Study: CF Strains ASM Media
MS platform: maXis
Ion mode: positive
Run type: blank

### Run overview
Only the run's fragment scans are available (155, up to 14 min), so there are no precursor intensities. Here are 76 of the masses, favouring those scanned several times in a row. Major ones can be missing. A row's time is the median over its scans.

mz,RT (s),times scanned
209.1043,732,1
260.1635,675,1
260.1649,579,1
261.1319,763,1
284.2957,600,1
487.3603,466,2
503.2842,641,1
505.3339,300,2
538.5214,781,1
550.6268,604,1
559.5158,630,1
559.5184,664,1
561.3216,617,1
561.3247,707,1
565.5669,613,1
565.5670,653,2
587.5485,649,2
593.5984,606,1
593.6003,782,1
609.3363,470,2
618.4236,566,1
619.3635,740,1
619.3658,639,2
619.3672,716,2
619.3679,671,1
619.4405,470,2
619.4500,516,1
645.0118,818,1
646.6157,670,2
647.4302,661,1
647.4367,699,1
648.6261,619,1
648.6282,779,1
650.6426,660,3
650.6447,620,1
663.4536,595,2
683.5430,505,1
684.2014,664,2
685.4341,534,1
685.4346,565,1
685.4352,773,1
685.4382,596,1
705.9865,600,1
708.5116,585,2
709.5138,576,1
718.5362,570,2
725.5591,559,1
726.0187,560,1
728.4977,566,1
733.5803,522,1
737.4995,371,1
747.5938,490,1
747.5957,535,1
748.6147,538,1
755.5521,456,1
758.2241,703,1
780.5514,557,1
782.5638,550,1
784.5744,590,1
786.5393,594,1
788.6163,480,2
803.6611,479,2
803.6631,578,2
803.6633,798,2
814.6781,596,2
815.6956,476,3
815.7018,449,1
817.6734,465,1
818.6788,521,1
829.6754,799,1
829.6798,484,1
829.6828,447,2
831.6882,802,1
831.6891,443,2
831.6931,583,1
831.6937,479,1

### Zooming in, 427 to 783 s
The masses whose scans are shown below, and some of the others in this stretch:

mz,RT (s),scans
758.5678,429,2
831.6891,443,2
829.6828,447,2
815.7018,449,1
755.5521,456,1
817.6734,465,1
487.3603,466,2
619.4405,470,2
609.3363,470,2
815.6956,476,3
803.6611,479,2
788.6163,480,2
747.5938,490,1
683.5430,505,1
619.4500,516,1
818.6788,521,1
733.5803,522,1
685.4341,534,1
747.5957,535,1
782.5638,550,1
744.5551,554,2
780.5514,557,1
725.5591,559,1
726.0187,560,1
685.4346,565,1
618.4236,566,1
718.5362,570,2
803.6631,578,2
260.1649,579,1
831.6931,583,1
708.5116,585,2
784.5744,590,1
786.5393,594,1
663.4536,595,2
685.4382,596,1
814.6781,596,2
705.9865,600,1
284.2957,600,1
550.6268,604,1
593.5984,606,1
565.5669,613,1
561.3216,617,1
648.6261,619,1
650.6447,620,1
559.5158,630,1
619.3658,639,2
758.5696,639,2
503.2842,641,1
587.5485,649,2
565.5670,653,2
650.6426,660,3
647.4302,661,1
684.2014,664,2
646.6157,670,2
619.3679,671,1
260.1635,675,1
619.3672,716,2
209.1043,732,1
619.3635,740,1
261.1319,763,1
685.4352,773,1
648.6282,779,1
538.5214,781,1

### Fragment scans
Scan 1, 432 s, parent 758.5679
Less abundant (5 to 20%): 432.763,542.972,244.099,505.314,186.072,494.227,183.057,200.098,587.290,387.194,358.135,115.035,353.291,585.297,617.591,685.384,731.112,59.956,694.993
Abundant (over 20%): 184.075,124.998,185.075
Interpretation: phosphatidylcholine; PC 34:2; C42H80NO8P; [M+H]+. Sum composition; the individual chains are not resolved.
Peak formulas, by exact mass: 244.099: C14H14NO3+; 617.591: C41H77O3+

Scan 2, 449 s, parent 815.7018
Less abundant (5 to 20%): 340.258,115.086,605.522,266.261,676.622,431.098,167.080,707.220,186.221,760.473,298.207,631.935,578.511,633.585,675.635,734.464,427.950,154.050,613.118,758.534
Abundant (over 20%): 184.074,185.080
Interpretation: Fragments are those of a sphingomyelin. Mass fits SM 42:1;O2, C47H95N2O6P, as [M+H]+. Only the total of carbons and double bonds is known.
Peak formulas, by exact mass: 115.086: C5H11N2O+; 154.050: C7H8NO3+; 167.080: C8H11N2O2+; 186.221: C12H28N+; 605.522: C35H74O5P+; 675.635: C43H83N2O3+

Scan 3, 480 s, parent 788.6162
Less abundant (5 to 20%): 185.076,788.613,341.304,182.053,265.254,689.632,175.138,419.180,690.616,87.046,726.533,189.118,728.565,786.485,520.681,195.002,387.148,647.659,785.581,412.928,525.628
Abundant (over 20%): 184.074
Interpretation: Level 3: PC 36:1 | C44H86NO8P | [M+H]+. Sum composition; the individual chains are not resolved.
Peak formulas, by exact mass: 265.254: C18H33O+; 341.304: C21H41O3+; 690.616: C40H85NO5P+ loss of C4H2O3; 728.565: C41H79NO7P+ loss of C3H8O; 788.613: precursor

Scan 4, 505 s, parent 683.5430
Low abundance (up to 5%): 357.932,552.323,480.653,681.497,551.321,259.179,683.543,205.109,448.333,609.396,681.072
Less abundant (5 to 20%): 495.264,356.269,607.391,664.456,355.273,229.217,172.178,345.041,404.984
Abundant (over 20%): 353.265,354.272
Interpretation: The ion is C38H76NaO8+. This scan alone may not settle the call.
Peak formulas, by exact mass: 205.109: C9H17O5+; 229.217: C14H29O2+; 353.265: C19H38NaO4+; 683.543: precursor

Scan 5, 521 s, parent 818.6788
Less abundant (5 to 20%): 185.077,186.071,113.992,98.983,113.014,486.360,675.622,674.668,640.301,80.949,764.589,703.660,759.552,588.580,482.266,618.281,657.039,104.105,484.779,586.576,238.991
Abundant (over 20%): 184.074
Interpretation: Best ion formula, uncertain: C46H94N2O7P+. What was isolated is the M+1 isotope of that ion.

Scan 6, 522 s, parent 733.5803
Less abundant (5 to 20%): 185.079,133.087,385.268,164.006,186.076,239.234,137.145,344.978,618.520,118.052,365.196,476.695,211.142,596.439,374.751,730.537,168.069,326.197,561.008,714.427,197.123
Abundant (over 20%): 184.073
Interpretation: Best ion formula, uncertain: C40H82N2O7P+. This scan alone may not settle the call.
Peak formulas, by exact mass: 618.520: C35H73NO5P+

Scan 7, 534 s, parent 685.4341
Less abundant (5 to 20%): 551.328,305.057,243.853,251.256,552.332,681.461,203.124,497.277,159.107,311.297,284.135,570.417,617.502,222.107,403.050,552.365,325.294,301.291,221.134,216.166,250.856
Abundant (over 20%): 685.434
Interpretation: The ion is C42H63NaO4P+. This ion alone may not settle the call.

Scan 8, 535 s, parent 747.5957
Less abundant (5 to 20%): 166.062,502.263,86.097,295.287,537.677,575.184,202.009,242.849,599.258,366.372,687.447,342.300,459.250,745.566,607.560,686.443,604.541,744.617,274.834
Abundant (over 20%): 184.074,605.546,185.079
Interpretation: Best ion formula, uncertain: C41H84N2O7P+. This scan alone may not settle the call.
Peak formulas, by exact mass: 86.097: C5H12N+; 166.062: C5H13NO3P+; 342.300: C20H40NO3+; 366.372: C24H48NO+; 604.541: C35H75NO4P+

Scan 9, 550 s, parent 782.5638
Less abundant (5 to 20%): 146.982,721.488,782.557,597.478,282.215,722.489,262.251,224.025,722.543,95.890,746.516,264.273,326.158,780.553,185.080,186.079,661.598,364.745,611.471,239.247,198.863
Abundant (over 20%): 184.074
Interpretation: A weak lead: PC 36:4, C44H80NO8P, [M+H]+.
Peak formulas, by exact mass: 185.080: C9H13O4+; 262.251: C18H32N+; 722.543: C42H77NO6P+ loss of C2H4O2

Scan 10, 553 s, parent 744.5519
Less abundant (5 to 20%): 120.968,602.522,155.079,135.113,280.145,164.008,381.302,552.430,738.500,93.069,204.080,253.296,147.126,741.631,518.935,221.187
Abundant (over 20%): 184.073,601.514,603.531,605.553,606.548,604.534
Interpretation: Best ion formula, uncertain: C41H79NO8P+. Likely class: Glycerophospholipids.
Peak formulas, by exact mass: 93.069: C7H9+; 120.968: C2H2O4P+; 602.522: C35H73NO4P+; 603.531: C39H71O4+; 605.553: C39H73O4+; 606.548: C38H72NO4+

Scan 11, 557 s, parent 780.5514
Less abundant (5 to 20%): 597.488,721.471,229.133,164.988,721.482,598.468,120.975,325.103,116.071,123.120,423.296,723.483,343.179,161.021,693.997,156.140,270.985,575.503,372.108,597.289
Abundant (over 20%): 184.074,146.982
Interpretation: Probably PC 36:5, C44H78NO8P, as [M+H]+.
Peak formulas, by exact mass: 116.071: C5H10NO2+; 161.021: C2H10O6P+; 575.503: C37H67O4+; 721.482: C41H70O8P+ loss of C3H9N

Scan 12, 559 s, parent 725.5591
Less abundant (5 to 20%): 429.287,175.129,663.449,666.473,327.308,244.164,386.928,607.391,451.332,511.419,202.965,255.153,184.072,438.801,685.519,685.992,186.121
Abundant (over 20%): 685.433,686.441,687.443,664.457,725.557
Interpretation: Best ion formula, uncertain: C41H78N2O6P+. Some main peaks are unassigned, so the spectrum may be mixed.

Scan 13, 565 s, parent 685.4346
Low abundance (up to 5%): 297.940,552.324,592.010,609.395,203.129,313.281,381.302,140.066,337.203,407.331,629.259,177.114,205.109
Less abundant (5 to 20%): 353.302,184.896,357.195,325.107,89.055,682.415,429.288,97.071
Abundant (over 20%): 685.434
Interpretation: Best ion formula, uncertain: C42H63NaO4P+. This ion alone may not settle the call.

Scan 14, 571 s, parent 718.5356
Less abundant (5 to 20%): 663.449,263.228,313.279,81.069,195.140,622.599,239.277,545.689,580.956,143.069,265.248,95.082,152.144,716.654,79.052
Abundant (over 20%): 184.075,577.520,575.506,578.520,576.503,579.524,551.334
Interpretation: The ion is C39H77NO8P+.
Peak formulas, by exact mass: 81.069: C6H9+; 143.069: C7H11O3+; 152.144: C10H18N+; 575.506: C37H67O4+; 577.520: C37H69O4+

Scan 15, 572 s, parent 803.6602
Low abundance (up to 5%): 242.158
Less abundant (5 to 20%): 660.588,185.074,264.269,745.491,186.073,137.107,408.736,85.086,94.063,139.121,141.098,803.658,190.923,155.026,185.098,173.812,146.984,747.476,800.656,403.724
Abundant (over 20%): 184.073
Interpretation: A weak lead: SM 40:1;O3, C45H91N2O7P, [M+H]+.
Peak formulas, by exact mass: 137.107: C8H13N2+; 146.984: C4H4O4P+; 264.269: C18H34N+; 803.658: precursor

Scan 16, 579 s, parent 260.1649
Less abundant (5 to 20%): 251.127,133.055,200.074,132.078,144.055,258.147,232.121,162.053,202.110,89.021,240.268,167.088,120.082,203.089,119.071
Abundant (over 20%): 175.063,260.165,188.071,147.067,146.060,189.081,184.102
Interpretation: Likely 2-heptyl-3-hydroxy-4(1H)-Quinolone, CCCCCCCc1nc2ccccc2c(O)c1O or a close isomer (C16H21NO2, [M+H]+).

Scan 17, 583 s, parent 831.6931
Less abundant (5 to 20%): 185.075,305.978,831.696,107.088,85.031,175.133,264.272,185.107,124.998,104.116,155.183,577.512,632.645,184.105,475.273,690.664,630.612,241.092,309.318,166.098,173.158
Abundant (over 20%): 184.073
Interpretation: Best ion formula, uncertain: C47H96N2O7P+.
Peak formulas, by exact mass: 124.998: C4HN2O3+; 175.133: C9H19O3+; 185.107: C12H13N2+; 831.696: precursor

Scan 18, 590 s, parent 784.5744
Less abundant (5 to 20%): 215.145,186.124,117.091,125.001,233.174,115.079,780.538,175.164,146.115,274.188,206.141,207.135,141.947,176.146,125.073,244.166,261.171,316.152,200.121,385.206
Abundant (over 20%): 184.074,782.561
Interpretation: Tentatively arachidonoyl monothiophosphatidylcholine, CCCCCC=CCC=CCC=CCC=CCCCC(=O)SC(COCCCCCCCCCCCCCCCC)COP(=O)(O)OCC[N+](C)(C)C or a related isomer (C44H83NO6PS, [M]+). This scan alone may not settle the call.
Peak formulas, by exact mass: 117.091: C6H13O2+; 176.146: C9H22NS+

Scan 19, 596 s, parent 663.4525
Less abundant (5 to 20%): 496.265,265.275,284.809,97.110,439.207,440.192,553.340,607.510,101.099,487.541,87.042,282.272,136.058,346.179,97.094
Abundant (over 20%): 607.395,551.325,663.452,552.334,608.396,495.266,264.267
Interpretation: Tentatively Tris(2,4-di-tert-butylphenyl)phosphate, CC(C)(C)c1ccc(OP(=O)(Oc2ccc(C(C)(C)C)cc2C(C)(C)C)Oc2ccc(C(C)(C)C)cc2C(C)(C)C)c(C(C)(C)C)c1 or a related isomer (C42H63O4P, [M+H]+).
Possible structures for C42H63O4P [M+H]+ (probability): 43% Tris(2,4-di-tert-butylphenyl)phosphate, CC(C)(C)c1ccc(OP(=O)(Oc2ccc(C(C)(C)C)cc2C(C)(C)C)Oc2ccc(C(C)(C)C)cc2C(C)(C)C)c(C(C)(C)C)c1; 3% tris(2,6-ditert-butylphenyl) phosphate, CC(C)(C)c1cccc(C(C)(C)C)c1OP(=O)(Oc1c(C(C)(C)C)cccc1C(C)(C)C)Oc1c(C(C)(C)C)cccc1C(C)(C)C; 54% none of these
Peak formulas, by exact mass: 495.266: C30H40O4P+; 551.325: C34H48O4P+; 607.395: C38H56O4P+ loss of C4H8; 663.452: precursor

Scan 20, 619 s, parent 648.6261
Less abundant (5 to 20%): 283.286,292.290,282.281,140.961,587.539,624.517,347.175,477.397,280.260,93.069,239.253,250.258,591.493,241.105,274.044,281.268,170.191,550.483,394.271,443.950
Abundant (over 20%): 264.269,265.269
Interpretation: Lipid: Cer 18:1;O2/24:1 (C42H81NO3, [M+H]+). Double-bond positions are not determined.
Peak formulas, by exact mass: 93.069: C7H9+; 170.191: C11H24N+; 264.269: C18H34N+; 282.281: C18H36NO+

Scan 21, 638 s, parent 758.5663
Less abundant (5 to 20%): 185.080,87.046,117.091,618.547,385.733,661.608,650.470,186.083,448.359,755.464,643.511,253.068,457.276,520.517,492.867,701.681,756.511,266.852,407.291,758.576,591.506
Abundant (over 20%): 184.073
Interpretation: Lipid: PC 34:2 (C42H80NO8P, [M+H]+). Sum composition; the individual chains are not resolved.
Peak formulas, by exact mass: 117.091: C6H13O2+; 185.080: C9H13O4+; 448.359: C24H51NO4P+; 618.547: C39H72NO4+; 650.470: C34H69NO8P+; 758.576: precursor

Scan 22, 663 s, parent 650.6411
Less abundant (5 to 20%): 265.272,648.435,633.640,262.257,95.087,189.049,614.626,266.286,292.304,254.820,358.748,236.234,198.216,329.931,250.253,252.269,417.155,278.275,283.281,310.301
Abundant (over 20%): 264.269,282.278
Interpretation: Fragments are those of a ceramide. Mass fits Cer 18:1;O2/24:0, C42H83NO3, as [M+H]+. Double-bond positions are not determined.
Peak formulas, by exact mass: 250.253: C17H32N+; 252.269: C17H34N+; 264.269: C18H34N+; 266.286: C18H36N+; 282.278: C18H36NO+; 614.626: C42H80NO+ loss of 2 H2O

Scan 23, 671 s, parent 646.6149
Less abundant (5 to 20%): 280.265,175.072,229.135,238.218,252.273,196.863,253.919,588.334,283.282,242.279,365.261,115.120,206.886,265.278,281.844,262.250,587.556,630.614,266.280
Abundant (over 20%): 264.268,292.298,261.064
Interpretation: ceramide; Cer 18:1;O2/24:2; C42H79NO3; [M+H]+. Double-bond positions are not determined.
Peak formulas, by exact mass: 238.218: C15H28NO+; 264.268: C18H34N+; 280.265: C18H34NO+; 292.298: C20H38N+

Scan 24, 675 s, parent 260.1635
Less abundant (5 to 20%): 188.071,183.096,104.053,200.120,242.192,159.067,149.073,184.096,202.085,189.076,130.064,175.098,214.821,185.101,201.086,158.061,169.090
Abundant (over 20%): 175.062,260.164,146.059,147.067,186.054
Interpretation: Formula C16H21NO2, ion [M+H]+. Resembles 2-heptyl-3-hydroxy-4(1H)-Quinolone (CCCCCCCc1[nH]c2ccccc2c(=O)c1O) but not peak for peak; possibly an isomer.
Peak formulas, by exact mass: 130.064: C9H8N+; 146.059: C9H8NO+; 188.071: C11H10NO2+ loss of C5H12; 202.085: C12H12NO2+ loss of C4H10; 260.164: precursor

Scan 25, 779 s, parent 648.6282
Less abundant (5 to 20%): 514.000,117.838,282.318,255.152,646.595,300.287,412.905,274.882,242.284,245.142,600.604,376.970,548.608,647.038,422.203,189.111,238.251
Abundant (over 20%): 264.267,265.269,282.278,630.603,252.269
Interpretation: Fragments are those of a ceramide. Mass fits Cer 18:1;O2/24:1, C42H81NO3, as [M+H]+. Double-bond positions are not determined.
Peak formulas, by exact mass: 242.284: C16H36N+; 252.269: C17H34N+; 264.267: C18H34N+; 282.278: C18H36NO+; 282.318: C19H40N+; 600.604: C41H78NO+ loss of CH4O2

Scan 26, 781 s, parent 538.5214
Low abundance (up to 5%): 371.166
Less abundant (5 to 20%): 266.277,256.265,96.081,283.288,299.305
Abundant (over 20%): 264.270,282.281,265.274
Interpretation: The fragments point to ceramide: Cer 18:1;O2/16:0, C34H67NO3, [M+H]+.
Peak formulas, by exact mass: 96.081: C6H10N+; 256.265: C16H34NO+; 264.270: C18H34N+; 282.281: C18H36NO+

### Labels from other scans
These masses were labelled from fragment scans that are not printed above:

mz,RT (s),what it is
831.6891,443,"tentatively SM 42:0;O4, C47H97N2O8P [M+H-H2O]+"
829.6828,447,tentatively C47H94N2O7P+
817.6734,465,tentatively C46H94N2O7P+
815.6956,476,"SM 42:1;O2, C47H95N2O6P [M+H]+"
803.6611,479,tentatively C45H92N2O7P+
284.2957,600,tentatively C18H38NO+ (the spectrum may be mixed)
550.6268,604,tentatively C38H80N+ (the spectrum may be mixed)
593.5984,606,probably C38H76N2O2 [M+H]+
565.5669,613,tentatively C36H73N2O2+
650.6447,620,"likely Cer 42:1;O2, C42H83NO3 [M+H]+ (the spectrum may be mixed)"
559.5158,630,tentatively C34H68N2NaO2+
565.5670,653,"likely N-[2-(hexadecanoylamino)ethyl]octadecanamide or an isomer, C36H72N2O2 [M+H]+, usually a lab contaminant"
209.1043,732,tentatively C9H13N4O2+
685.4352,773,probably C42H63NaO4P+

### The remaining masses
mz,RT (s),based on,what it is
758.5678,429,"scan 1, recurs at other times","PC 34:2, C42H80NO8P [M+H]+ (perhaps background, or a peak's tail)"
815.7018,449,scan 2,"SM 42:1;O2, C47H95N2O6P [M+H]+"
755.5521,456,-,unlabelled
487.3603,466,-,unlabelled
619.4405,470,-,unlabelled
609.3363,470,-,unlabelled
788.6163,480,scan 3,"PC 36:1, C44H86NO8P [M+H]+"
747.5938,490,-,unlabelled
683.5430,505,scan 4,probably C38H76NaO8+
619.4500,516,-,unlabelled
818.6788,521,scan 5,perhaps an isotope peak of C46H94N2O7P+
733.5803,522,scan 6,tentatively C40H82N2O7P+
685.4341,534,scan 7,probably C42H63NaO4P+
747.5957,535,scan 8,tentatively C41H84N2O7P+
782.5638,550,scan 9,"tentatively PC 36:4, C44H80NO8P [M+H]+"
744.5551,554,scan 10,tentatively C41H79NO8P+
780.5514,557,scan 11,"likely PC 36:5, C44H78NO8P [M+H]+"
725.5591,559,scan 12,tentatively C41H78N2O6P+ (the spectrum may be mixed)
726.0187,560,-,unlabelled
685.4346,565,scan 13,tentatively C42H63NaO4P+
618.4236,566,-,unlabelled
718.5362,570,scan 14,C39H77NO8P+
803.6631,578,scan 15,"tentatively SM 40:1;O3, C45H91N2O7P [M+H]+"
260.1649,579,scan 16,"likely 2-heptyl-3-hydroxy-4(1H)-Quinolone or an isomer, C16H21NO2 [M+H]+"
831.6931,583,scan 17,tentatively C47H96N2O7P+
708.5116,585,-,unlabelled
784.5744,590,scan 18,"tentatively arachidonoyl monothiophosphatidylcholine or an isomer, C44H83NO6PS [M]+"
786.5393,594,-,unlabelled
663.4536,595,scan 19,"tentatively Tris(2,4-di-tert-butylphenyl)phosphate or an isomer, C42H63O4P [M+H]+, usually a lab contaminant"
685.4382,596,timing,"probably [M+Na]+ of the molecule that gives 663.4536 (tentatively Tris(2,4-di-tert-butylphenyl)phosphate or an isomer), usually a lab contaminant"
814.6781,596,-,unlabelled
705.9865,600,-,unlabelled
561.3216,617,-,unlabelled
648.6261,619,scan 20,"Cer 18:1;O2/24:1, C42H81NO3 [M+H]+"
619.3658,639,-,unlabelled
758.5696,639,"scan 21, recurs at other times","PC 34:2, C42H80NO8P [M+H]+ (perhaps background, or a peak's tail)"
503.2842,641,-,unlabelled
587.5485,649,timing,"probably [M+Na]+ of the molecule that gives 565.5670 (likely N-[2-(hexadecanoylamino)ethyl]octadecanamide or an isomer), usually a lab contaminant"
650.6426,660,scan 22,"Cer 18:1;O2/24:0, C42H83NO3 [M+H]+"
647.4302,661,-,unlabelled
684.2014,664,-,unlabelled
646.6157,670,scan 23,"Cer 18:1;O2/24:2, C42H79NO3 [M+H]+"
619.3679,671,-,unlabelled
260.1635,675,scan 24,"tentatively 2-heptyl-3-hydroxy-4(1H)-Quinolone or an isomer, C16H21NO2 [M+H]+"
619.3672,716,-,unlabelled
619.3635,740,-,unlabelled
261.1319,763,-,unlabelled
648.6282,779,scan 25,"Cer 18:1;O2/24:1, C42H81NO3 [M+H]+"
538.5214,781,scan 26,"Cer 18:1;O2/16:0, C34H67NO3 [M+H]+"

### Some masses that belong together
- At 595 s, 2 masses probably come from one molecule, tentatively Tris(2,4-di-tert-butylphenyl)phosphate or an isomer (C42H63O4P), usually a lab contaminant: 663.4536 [M+H]+ and 685.4382 [M+Na]+.
- At 653 s, 2 masses probably come from one molecule, likely N-[2-(hexadecanoylamino)ethyl]octadecanamide or an isomer (C36H72N2O2), usually a lab contaminant: 565.5670 [M+H]+ and 587.5485 [M+Na]+.